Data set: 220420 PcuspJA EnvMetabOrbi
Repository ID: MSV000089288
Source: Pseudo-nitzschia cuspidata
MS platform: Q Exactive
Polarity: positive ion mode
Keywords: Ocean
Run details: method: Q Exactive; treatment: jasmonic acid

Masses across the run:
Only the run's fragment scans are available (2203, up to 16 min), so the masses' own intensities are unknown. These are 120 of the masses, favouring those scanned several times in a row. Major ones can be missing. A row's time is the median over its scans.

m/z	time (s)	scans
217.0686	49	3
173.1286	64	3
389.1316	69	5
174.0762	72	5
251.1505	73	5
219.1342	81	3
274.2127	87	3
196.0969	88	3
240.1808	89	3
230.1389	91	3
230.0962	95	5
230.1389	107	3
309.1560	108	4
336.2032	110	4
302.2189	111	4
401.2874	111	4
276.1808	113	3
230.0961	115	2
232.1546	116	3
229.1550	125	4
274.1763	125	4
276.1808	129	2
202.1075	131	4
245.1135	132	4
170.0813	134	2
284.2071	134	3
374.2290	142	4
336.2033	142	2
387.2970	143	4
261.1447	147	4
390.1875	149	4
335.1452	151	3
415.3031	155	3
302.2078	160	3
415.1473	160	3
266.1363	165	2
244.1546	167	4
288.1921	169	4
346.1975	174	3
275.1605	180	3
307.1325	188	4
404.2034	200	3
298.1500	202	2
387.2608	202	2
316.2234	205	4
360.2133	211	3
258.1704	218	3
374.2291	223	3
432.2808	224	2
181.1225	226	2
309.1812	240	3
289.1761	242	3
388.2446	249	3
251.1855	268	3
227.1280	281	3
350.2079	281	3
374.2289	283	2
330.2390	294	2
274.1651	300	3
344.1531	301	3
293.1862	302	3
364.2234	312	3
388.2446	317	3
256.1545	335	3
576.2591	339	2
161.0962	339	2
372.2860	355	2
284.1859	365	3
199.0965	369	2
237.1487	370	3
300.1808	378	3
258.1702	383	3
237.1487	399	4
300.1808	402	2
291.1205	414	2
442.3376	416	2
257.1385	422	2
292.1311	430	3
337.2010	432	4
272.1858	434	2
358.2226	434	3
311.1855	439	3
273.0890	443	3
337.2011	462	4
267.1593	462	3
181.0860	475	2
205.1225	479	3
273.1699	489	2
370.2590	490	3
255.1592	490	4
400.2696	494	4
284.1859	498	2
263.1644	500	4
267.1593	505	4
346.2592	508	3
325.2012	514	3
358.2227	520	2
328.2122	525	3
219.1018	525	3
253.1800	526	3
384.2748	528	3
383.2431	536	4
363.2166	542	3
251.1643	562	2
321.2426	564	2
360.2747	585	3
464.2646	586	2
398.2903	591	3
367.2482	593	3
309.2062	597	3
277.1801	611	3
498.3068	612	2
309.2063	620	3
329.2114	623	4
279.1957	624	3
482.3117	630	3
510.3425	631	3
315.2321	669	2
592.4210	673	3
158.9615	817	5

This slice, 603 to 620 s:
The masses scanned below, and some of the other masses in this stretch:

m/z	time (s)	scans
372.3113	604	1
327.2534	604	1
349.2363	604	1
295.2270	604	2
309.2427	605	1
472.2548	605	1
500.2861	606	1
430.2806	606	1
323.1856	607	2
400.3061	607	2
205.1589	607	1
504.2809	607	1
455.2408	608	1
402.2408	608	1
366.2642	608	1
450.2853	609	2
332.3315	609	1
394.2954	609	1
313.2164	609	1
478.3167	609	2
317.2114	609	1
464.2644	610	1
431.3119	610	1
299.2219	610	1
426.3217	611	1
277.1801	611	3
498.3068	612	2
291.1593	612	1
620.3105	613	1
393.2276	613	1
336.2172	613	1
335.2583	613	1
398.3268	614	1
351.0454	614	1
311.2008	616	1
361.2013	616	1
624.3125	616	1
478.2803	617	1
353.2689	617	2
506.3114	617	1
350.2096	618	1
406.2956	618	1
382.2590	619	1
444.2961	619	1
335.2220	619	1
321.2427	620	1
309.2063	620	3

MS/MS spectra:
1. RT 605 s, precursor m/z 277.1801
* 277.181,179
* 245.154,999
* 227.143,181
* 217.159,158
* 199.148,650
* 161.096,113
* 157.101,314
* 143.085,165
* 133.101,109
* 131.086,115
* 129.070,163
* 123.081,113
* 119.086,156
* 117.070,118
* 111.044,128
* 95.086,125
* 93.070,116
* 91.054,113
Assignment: Ion formula C17H25O3+; adduct and structure open. Confidence 1.00.
Peaks: m/z 91.054 C7H7+; m/z 93.070 C7H9+; m/z 95.086 C7H11+; m/z 111.044 C6H7O2+; m/z 117.070 C9H9+; m/z 119.086 C9H11+; m/z 129.070 C10H9+; m/z 131.086 C10H11+; m/z 143.085 C11H11+; m/z 157.101 C12H13+; m/z 161.096 C11H13O+; m/z 199.148 C15H19+ (loss of C2H6O3); m/z 217.159 C15H21O+ (loss of C2H4O2); m/z 227.143 C16H19O+; m/z 245.154 C16H21O2+ (loss of CH4O); m/z 277.181 C17H25O3+ (precursor)

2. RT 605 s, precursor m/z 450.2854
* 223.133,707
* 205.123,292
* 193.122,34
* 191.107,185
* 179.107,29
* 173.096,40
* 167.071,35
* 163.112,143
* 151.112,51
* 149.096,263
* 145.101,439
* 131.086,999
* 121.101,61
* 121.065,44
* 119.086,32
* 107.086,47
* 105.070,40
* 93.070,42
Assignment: Ion formula C25H40NO6+; adduct and structure open. Confidence 1.00.
Peaks: m/z 93.070 C7H9+; m/z 105.070 C8H9+; m/z 107.086 C8H11+; m/z 121.065 C8H9O+; m/z 131.086 C10H11+; m/z 145.101 C11H13+; m/z 149.096 C10H13O+; m/z 151.112 C10H15O+; m/z 163.112 C11H15O+; m/z 173.096 C12H13O+; m/z 191.107 C12H15O2+; m/z 205.123 C13H17O2+; m/z 223.133 C13H19O3+

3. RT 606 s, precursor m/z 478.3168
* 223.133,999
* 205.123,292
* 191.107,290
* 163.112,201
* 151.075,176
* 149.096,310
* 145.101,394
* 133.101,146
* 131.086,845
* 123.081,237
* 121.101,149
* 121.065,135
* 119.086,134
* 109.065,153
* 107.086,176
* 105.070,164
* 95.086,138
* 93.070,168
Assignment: Ion formula C27H44NO6+; adduct and structure open. Confidence 1.00.
Peaks: m/z 93.070 C7H9+; m/z 95.086 C7H11+; m/z 105.070 C8H9+; m/z 107.086 C8H11+; m/z 109.065 C7H9O+; m/z 119.086 C9H11+; m/z 121.065 C8H9O+; m/z 131.086 C10H11+; m/z 145.101 C11H13+; m/z 149.096 C10H13O+; m/z 151.075 C9H11O2+; m/z 163.112 C11H15O+; m/z 191.107 C12H15O2+; m/z 205.123 C13H17O2+; m/z 223.133 C13H19O3+

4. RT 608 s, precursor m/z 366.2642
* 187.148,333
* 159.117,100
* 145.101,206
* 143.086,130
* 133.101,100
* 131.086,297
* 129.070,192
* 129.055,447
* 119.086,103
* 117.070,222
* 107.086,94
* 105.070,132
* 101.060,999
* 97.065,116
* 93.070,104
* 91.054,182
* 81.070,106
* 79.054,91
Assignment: C21H36NO4+; most likely C21H32O4 as [M+NH4]+. No structure assigned. This scan alone may not settle the call. Confidence 0.92.
Peaks: m/z 79.054 C6H7+; m/z 81.070 C6H9+; m/z 91.054 C7H7+; m/z 93.070 C7H9+; m/z 97.065 C6H9O+; m/z 101.060 C5H9O2+; m/z 105.070 C8H9+; m/z 107.086 C8H11+; m/z 117.070 C9H9+; m/z 119.086 C9H11+; m/z 129.055 C6H9O3+; m/z 129.070 C10H9+; m/z 131.086 C10H11+; m/z 143.086 C11H11+; m/z 145.101 C11H13+; m/z 159.117 C12H15+; m/z 187.148 C14H19+

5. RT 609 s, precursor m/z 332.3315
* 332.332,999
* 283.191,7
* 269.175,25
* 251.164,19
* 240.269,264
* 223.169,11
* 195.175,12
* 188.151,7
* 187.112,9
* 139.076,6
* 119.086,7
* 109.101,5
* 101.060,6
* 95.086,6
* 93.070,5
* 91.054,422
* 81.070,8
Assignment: Benzyl-dimethyl-tetradecylammonium, CCCCCCCCCCCCCC[N+](C)(C)Cc1ccccc1 or a close isomer (C23H42N, [M]+). Confidence 0.93. Likely class: Benzene and substituted derivatives.
Peaks: m/z 91.054 C7H7+; m/z 240.269 C16H34N+ (loss of C7H8); m/z 332.332 C23H42N+ (precursor)

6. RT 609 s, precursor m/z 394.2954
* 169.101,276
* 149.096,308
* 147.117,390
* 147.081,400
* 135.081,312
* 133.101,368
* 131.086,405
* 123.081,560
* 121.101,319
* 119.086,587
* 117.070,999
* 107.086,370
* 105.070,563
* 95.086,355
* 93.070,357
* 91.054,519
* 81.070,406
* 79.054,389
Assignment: Level 3: related to the [M+NH4]+ ion of 7-hydroxy-1,4a-dimethyl-9-oxo-7-propan-2-yl-2,3,4,4b,5,6,10,10a-octahydrophenanthrene-1-carboxylic acid, CC(C)C1(O)C=C2C(=O)CC3C(C)(C(=O)O)CCCC3(C)C2CC1, with +C3H6 (+42.0470 Da). (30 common, 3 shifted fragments) So [M+NH4]+ of C23H36O4. The formula is firmer than the structure.
Peaks: m/z 79.054 C6H7+; m/z 81.070 C6H9+; m/z 91.054 C7H7+; m/z 93.070 C7H9+; m/z 95.086 C7H11+; m/z 105.070 C8H9+; m/z 107.086 C8H11+; m/z 117.070 C9H9+; m/z 119.086 C9H11+; m/z 131.086 C10H11+; m/z 135.081 C9H11O+; m/z 147.081 C10H11O+; m/z 147.117 C11H15+; m/z 149.096 C10H13O+; m/z 169.101 C13H13+

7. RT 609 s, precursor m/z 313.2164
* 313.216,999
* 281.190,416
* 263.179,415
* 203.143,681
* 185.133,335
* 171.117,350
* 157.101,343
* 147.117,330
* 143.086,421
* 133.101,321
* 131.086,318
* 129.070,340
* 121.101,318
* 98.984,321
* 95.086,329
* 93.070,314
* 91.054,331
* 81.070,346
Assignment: Ion formula C21H29O2+; adduct and structure open. Confidence 1.00.
Peaks: m/z 81.070 C6H9+; m/z 91.054 C7H7+; m/z 93.070 C7H9+; m/z 95.086 C7H11+; m/z 129.070 C10H9+; m/z 131.086 C10H11+; m/z 143.086 C11H11+; m/z 147.117 C11H15+; m/z 157.101 C12H13+; m/z 171.117 C13H15+; m/z 185.133 C14H17+; m/z 203.143 C14H19O+; m/z 281.190 C20H25O+ (loss of CH4O); m/z 313.216 C21H29O2+ (precursor)

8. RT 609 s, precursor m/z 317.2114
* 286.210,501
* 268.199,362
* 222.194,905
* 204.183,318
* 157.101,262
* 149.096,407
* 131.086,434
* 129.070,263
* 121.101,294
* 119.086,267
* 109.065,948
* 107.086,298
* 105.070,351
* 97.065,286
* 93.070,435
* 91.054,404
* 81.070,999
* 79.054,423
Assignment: C20H29O3+; most likely C20H28O3 as [M+H]+. No structure assigned. Confidence 0.71.
Peaks: m/z 79.054 C6H7+; m/z 81.070 C6H9+; m/z 91.054 C7H7+; m/z 93.070 C7H9+; m/z 97.065 C6H9O+; m/z 105.070 C8H9+; m/z 107.086 C8H11+; m/z 109.065 C7H9O+; m/z 119.086 C9H11+; m/z 129.070 C10H9+; m/z 131.086 C10H11+; m/z 149.096 C10H13O+; m/z 157.101 C12H13+

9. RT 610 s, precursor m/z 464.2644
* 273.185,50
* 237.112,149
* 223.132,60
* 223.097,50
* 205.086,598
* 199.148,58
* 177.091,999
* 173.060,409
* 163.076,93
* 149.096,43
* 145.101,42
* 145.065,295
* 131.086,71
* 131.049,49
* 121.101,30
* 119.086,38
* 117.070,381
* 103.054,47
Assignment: C25H38NO7+; most likely C25H34O7 as [M+NH4]+. No structure assigned. Confidence 0.93.
Peaks: m/z 103.054 C8H7+; m/z 117.070 C9H9+; m/z 131.049 C9H7O+; m/z 131.086 C10H11+; m/z 145.065 C10H9O+; m/z 145.101 C11H13+; m/z 149.096 C10H13O+; m/z 163.076 C10H11O2+; m/z 173.060 C11H9O2+; m/z 177.091 C11H13O2+; m/z 199.148 C15H19+; m/z 205.086 C12H13O3+; m/z 223.097 C12H15O4+; m/z 237.112 C13H17O4+; m/z 273.185 C18H25O2+

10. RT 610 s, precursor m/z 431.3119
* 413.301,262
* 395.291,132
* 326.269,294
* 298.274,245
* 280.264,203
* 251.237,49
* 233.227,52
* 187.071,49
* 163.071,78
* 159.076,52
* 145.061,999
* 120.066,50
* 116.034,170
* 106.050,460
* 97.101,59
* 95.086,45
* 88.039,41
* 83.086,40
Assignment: C22H43N2O6+; most likely C22H42N2O6 as [M+H]+. No structure assigned. Confidence 0.99. Likely class: Carboxylic acids and derivatives.
Peaks: m/z 83.086 C6H11+; m/z 88.039 C3H6NO2+; m/z 95.086 C7H11+; m/z 97.101 C7H13+; m/z 106.050 C3H8NO3+; m/z 116.034 C4H6NO3+; m/z 120.066 C4H10NO3+; m/z 145.061 C5H9N2O3+; m/z 159.076 C6H11N2O3+; m/z 163.071 C5H11N2O4+; m/z 187.071 C7H11N2O4+; m/z 233.227 C17H29+; m/z 251.237 C17H31O+; m/z 280.264 C18H34NO+; m/z 298.274 C18H36NO2+; m/z 326.269 C19H36NO3+; m/z 395.291 C22H39N2O4+ (loss of 2 H2O); m/z 413.301 C22H41N2O5+ (loss of H2O)

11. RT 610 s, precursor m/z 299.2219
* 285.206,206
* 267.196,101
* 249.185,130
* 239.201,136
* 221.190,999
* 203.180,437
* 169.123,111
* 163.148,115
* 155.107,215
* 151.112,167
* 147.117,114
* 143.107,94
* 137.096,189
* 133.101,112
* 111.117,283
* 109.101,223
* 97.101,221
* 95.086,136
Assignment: Tentatively the lipid FA 16:2;O2 methyl ester (C17H30O4, [M+H]+). Confidence 0.53.
Peaks: m/z 95.086 C7H11+; m/z 97.101 C7H13+; m/z 109.101 C8H13+; m/z 111.117 C8H15+; m/z 137.096 C9H13O+; m/z 143.107 C8H15O2+; m/z 147.117 C11H15+; m/z 151.112 C10H15O+; m/z 155.107 C9H15O2+; m/z 163.148 C12H19+; m/z 169.123 C10H17O2+; m/z 203.180 C15H23+; m/z 221.190 C15H25O+ (loss of C2H6O3); m/z 239.201 C15H27O2+ (loss of C2H4O2); m/z 249.185 C16H25O2+; m/z 267.196 C16H27O3+ (loss of CH4O); m/z 285.206 C16H29O4+ (loss of CH2)

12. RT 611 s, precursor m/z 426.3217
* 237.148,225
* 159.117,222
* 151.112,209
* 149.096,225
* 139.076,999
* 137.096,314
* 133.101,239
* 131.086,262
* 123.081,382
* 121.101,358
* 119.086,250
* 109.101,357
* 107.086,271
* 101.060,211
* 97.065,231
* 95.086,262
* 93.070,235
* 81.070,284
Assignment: C24H44NO5+; most likely C24H40O5 as [M+NH4]+. No structure assigned. Confidence 0.97.
Peaks: m/z 81.070 C6H9+; m/z 93.070 C7H9+; m/z 95.086 C7H11+; m/z 97.065 C6H9O+; m/z 101.060 C5H9O2+; m/z 107.086 C8H11+; m/z 109.101 C8H13+; m/z 119.086 C9H11+; m/z 131.086 C10H11+; m/z 137.096 C9H13O+; m/z 139.076 C8H11O2+; m/z 149.096 C10H13O+; m/z 151.112 C10H15O+; m/z 159.117 C12H15+; m/z 237.148 C14H21O3+

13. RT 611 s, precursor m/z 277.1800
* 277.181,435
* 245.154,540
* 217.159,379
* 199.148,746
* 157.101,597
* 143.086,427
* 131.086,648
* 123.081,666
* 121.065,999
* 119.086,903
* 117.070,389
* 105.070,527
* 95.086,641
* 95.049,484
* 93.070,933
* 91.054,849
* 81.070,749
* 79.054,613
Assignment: Ion formula C17H25O3+; adduct and structure open. Confidence 1.00.
Peaks: m/z 79.054 C6H7+; m/z 81.070 C6H9+; m/z 91.054 C7H7+; m/z 93.070 C7H9+; m/z 95.049 C6H7O+; m/z 95.086 C7H11+; m/z 105.070 C8H9+; m/z 117.070 C9H9+; m/z 119.086 C9H11+; m/z 121.065 C8H9O+; m/z 131.086 C10H11+; m/z 143.086 C11H11+; m/z 157.101 C12H13+; m/z 199.148 C15H19+ (loss of C2H6O3); m/z 217.159 C15H21O+ (loss of C2H4O2); m/z 245.154 C16H21O2+ (loss of CH4O); m/z 277.181 C17H25O3+ (precursor)

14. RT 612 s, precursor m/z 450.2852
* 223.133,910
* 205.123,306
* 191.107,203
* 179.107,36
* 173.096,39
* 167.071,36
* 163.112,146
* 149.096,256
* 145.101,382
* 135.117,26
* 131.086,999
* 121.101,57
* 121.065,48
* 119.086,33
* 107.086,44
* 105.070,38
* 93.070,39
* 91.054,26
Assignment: Ion formula C25H40NO6+; adduct and structure open. Confidence 1.00.
Peaks: m/z 107.086 C8H11+; m/z 121.065 C8H9O+; m/z 131.086 C10H11+; m/z 145.101 C11H13+; m/z 149.096 C10H13O+; m/z 163.112 C11H15O+; m/z 191.107 C12H15O2+; m/z 205.123 C13H17O2+; m/z 223.133 C13H19O3+

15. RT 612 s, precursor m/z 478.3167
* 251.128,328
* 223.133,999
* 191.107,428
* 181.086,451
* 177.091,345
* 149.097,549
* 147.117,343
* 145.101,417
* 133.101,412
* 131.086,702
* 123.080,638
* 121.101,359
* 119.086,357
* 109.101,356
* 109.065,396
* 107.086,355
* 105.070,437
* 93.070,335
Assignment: Ion formula C27H44NO6+; adduct and structure open. Confidence 1.00.
Peaks: m/z 93.070 C7H9+; m/z 105.070 C8H9+; m/z 107.086 C8H11+; m/z 109.065 C7H9O+; m/z 109.101 C8H13+; m/z 119.086 C9H11+; m/z 131.086 C10H11+; m/z 145.101 C11H13+; m/z 147.117 C11H15+; m/z 149.097 C10H13O+; m/z 177.091 C11H13O2+; m/z 181.086 C10H13O3+; m/z 191.107 C12H15O2+; m/z 223.133 C13H19O3+; m/z 251.128 C14H19O4+

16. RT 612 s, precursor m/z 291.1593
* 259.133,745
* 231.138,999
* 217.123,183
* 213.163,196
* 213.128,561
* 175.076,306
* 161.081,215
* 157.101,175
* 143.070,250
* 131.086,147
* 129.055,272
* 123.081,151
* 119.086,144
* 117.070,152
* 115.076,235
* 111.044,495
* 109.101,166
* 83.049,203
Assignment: Ion formula C17H23O4+; adduct and structure open. Confidence 0.98.
Peaks: m/z 83.049 C5H7O+; m/z 109.101 C8H13+; m/z 111.044 C6H7O2+; m/z 115.076 C6H11O2+; m/z 117.070 C9H9+; m/z 119.086 C9H11+; m/z 129.055 C6H9O3+; m/z 131.086 C10H11+; m/z 143.070 C7H11O3+; m/z 157.101 C12H13+; m/z 161.081 C7H13O4+; m/z 175.076 C11H11O2+; m/z 213.128 C15H17O+ (loss of C2H6O3); m/z 213.163 C16H21+ (loss of CH2O4); m/z 217.123 C14H17O2+ (loss of C3H6O2); m/z 231.138 C15H19O2+ (loss of C2H4O2); m/z 259.133 C16H19O3+ (loss of CH4O)

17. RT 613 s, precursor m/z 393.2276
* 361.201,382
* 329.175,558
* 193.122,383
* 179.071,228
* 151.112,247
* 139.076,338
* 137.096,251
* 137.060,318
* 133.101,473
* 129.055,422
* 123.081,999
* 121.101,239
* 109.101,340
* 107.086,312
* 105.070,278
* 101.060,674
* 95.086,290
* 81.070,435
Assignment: Ion formula C22H33O6+; adduct and structure open. Confidence 0.97.
Peaks: m/z 81.070 C6H9+; m/z 95.086 C7H11+; m/z 101.060 C5H9O2+; m/z 105.070 C8H9+; m/z 107.086 C8H11+; m/z 109.101 C8H13+; m/z 129.055 C6H9O3+; m/z 137.060 C8H9O2+; m/z 137.096 C9H13O+; m/z 139.076 C8H11O2+; m/z 151.112 C10H15O+; m/z 179.071 C10H11O3+; m/z 193.122 C12H17O2+; m/z 329.175 C20H25O4+; m/z 361.201 C21H29O5+ (loss of CH4O)

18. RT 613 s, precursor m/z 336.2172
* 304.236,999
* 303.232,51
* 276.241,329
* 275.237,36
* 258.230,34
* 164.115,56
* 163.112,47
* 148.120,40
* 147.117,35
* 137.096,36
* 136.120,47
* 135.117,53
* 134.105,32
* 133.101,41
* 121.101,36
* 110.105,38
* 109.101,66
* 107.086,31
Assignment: Ion formula C19H30NO4+; adduct and structure open. Another ion of the same compound would help confirm this. Much of the strong signal is not assigned to this ion.

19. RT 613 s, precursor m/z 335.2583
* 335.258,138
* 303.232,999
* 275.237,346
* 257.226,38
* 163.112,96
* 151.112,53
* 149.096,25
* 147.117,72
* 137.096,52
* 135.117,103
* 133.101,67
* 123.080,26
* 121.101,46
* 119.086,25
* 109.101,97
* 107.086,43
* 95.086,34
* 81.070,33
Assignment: Ion formula C21H35O3+; adduct and structure open. Confidence 1.00.
Peaks: m/z 107.086 C8H11+; m/z 109.101 C8H13+; m/z 135.117 C10H15+; m/z 137.096 C9H13O+; m/z 147.117 C11H15+; m/z 151.112 C10H15O+; m/z 163.112 C11H15O+; m/z 275.237 C19H31O+ (loss of C2H4O2); m/z 303.232 C20H31O2+ (loss of CH4O); m/z 335.258 C21H35O3+ (precursor)

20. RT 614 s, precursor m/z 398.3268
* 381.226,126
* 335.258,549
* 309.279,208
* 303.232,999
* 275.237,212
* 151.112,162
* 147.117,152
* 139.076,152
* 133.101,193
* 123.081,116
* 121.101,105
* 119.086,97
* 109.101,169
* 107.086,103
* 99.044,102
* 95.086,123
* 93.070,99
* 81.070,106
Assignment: C23H44NO4+; most likely C23H40O4 as [M+NH4]+. No structure assigned. Confidence 0.82.
Peaks: m/z 81.070 C6H9+; m/z 93.070 C7H9+; m/z 95.086 C7H11+; m/z 99.044 C5H7O2+; m/z 107.086 C8H11+; m/z 109.101 C8H13+; m/z 119.086 C9H11+; m/z 139.076 C8H11O2+; m/z 147.117 C11H15+; m/z 151.112 C10H15O+; m/z 303.232 C20H31O2+; m/z 309.279 C20H37O2+ (loss of C3H7NO2); m/z 335.258 C21H35O3+

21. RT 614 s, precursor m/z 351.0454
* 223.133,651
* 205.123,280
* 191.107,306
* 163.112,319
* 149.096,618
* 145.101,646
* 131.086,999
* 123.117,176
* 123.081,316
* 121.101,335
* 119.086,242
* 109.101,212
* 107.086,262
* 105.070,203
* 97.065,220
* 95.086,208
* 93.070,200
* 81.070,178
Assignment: Small ions: 149.096 C10H13O+, 145.101 C11H13+, 131.086 C10H11+, 123.117 C9H15+, 119.086 C9H11+, 109.101 C8H13+, 107.086 C8H11+, 105.070 C8H9+, 97.065 C6H9O+, 95.086 C7H11+, 93.070 C7H9+, 81.070 C6H9+. No confident formula. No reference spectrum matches.

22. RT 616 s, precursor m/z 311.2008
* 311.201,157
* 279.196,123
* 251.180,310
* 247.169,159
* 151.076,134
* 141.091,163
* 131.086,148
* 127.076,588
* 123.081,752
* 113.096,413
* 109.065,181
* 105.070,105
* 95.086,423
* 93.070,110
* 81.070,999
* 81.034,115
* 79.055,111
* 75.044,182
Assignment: Best ion formula, uncertain: C21H27O2+. Confidence 0.90.
Peaks: m/z 75.044 C3H7O2+; m/z 79.055 C6H7+; m/z 81.034 C5H5O+; m/z 81.070 C6H9+; m/z 93.070 C7H9+; m/z 95.086 C7H11+; m/z 105.070 C8H9+; m/z 109.065 C7H9O+; m/z 113.096 C7H13O+; m/z 127.076 C7H11O2+; m/z 131.086 C10H11+; m/z 141.091 C8H13O2+; m/z 151.076 C9H11O2+; m/z 247.169 C16H23O2+ (loss of C5H4); m/z 251.180 C19H23+ (loss of C2H4O2); m/z 311.201 C21H27O2+ (precursor)

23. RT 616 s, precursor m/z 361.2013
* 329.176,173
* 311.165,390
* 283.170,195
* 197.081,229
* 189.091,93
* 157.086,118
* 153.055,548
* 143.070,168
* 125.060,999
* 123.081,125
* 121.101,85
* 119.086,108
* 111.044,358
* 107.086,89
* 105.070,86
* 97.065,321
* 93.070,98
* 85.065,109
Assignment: Ion formula C21H29O5+; adduct and structure open. Confidence 0.99.
Peaks: m/z 85.065 C5H9O+; m/z 93.070 C7H9+; m/z 97.065 C6H9O+; m/z 105.070 C8H9+; m/z 107.086 C8H11+; m/z 111.044 C6H7O2+; m/z 119.086 C9H11+; m/z 125.060 C7H9O2+; m/z 143.070 C7H11O3+; m/z 153.055 C8H9O3+; m/z 157.086 C8H13O3+; m/z 189.091 C12H13O2+; m/z 197.081 C10H13O4+; m/z 283.170 C19H23O2+ (loss of C2H6O3); m/z 311.165 C20H23O3+; m/z 329.176 C20H25O4+ (loss of CH4O)

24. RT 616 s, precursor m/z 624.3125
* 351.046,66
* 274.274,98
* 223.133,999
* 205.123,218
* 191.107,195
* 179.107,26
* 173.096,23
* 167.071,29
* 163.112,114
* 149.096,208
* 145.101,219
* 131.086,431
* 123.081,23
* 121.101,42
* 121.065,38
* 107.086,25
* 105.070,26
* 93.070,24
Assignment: Small ions: 163.112 C11H15O+, 149.096 C10H13O+, 145.101 C11H13+, 131.086 C10H11+. Formula candidates: C30H46N3O11+, score 0.31. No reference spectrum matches.

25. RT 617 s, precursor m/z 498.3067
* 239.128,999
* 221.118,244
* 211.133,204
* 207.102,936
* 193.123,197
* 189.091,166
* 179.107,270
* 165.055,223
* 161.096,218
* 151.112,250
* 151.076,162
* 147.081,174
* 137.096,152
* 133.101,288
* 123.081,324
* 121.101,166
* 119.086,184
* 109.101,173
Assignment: C26H44NO8+; most likely C26H40O8 as [M+NH4]+. No structure assigned. Confidence 0.82.
Peaks: m/z 109.101 C8H13+; m/z 119.086 C9H11+; m/z 137.096 C9H13O+; m/z 147.081 C10H11O+; m/z 151.076 C9H11O2+; m/z 151.112 C10H15O+; m/z 161.096 C11H13O+; m/z 165.055 C9H9O3+; m/z 179.107 C11H15O2+; m/z 189.091 C12H13O2+; m/z 193.123 C12H17O2+; m/z 207.102 C12H15O3+; m/z 211.133 C12H19O3+; m/z 221.118 C13H17O3+; m/z 239.128 C13H19O4+

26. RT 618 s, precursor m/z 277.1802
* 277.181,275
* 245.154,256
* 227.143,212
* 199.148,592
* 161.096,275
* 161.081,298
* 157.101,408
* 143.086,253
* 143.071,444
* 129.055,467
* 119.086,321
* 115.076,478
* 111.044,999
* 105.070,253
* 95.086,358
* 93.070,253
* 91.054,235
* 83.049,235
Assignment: Ion formula C17H25O3+; adduct and structure open. Confidence 1.00.
Peaks: m/z 83.049 C5H7O+; m/z 91.054 C7H7+; m/z 93.070 C7H9+; m/z 95.086 C7H11+; m/z 105.070 C8H9+; m/z 111.044 C6H7O2+; m/z 115.076 C6H11O2+; m/z 119.086 C9H11+; m/z 129.055 C6H9O3+; m/z 143.071 C7H11O3+; m/z 143.086 C11H11+; m/z 157.101 C12H13+; m/z 161.096 C11H13O+; m/z 199.148 C15H19+ (loss of C2H6O3); m/z 227.143 C16H19O+; m/z 245.154 C16H21O2+ (loss of CH4O); m/z 277.181 C17H25O3+ (precursor)

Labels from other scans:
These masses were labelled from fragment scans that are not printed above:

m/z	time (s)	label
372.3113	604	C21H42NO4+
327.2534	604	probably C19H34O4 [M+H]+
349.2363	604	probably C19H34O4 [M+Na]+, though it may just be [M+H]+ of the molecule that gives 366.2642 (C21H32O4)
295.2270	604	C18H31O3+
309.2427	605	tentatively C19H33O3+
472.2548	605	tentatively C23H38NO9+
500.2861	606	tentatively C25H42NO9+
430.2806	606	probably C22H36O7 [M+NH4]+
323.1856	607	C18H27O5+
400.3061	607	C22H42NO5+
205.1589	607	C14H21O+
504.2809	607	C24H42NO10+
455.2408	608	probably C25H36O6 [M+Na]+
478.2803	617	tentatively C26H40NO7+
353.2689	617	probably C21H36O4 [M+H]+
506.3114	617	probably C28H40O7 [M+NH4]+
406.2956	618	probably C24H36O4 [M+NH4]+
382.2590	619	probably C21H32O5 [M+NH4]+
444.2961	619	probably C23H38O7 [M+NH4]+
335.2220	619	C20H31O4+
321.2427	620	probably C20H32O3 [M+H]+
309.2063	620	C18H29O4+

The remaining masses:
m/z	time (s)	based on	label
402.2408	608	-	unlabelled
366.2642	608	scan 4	probably C21H32O4 [M+NH4]+
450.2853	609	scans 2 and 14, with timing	probably [M+NH4]+ of the molecule that gives 455.2408 (C25H36O6)
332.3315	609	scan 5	Benzyl-dimethyl-tetradecylammonium or an isomer, C23H42N [M]+, usually a lab contaminant
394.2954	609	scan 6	probably C23H36O4 [M+NH4]+
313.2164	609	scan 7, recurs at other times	C21H29O2+ (perhaps background, or a peak's tail)
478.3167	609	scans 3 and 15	C27H44NO6+
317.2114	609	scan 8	probably C20H28O3 [M+H]+
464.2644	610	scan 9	probably C25H34O7 [M+NH4]+
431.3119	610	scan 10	probably C22H42N2O6 [M+H]+
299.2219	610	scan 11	tentatively FA 16:2;O2 methyl ester, C17H30O4 [M+H]+
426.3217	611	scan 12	probably C24H40O5 [M+NH4]+
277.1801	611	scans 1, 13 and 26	C17H25O3+
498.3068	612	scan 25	probably C26H40O8 [M+NH4]+
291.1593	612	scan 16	C17H23O4+
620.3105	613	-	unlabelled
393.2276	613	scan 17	C22H33O6+
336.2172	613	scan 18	probably C19H30NO4+ (the spectrum may be mixed)
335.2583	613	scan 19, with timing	probably [M+H-H2O]+ of the molecule that gives 353.2689 (C21H36O4)
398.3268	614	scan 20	probably C23H40O4 [M+NH4]+
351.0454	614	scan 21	unlabelled
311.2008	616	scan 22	tentatively C21H27O2+
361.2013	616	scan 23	C21H29O5+
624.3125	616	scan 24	unlabelled
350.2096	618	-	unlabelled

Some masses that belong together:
- At 608 s, 2 masses probably come from one molecule, C25H36O6: 455.2408 [M+Na]+ and 450.2853 [M+NH4]+.
- At 617 s, 2 masses probably come from one molecule, C21H36O4: 353.2689 [M+H]+ and 335.2583 [M+H-H2O]+.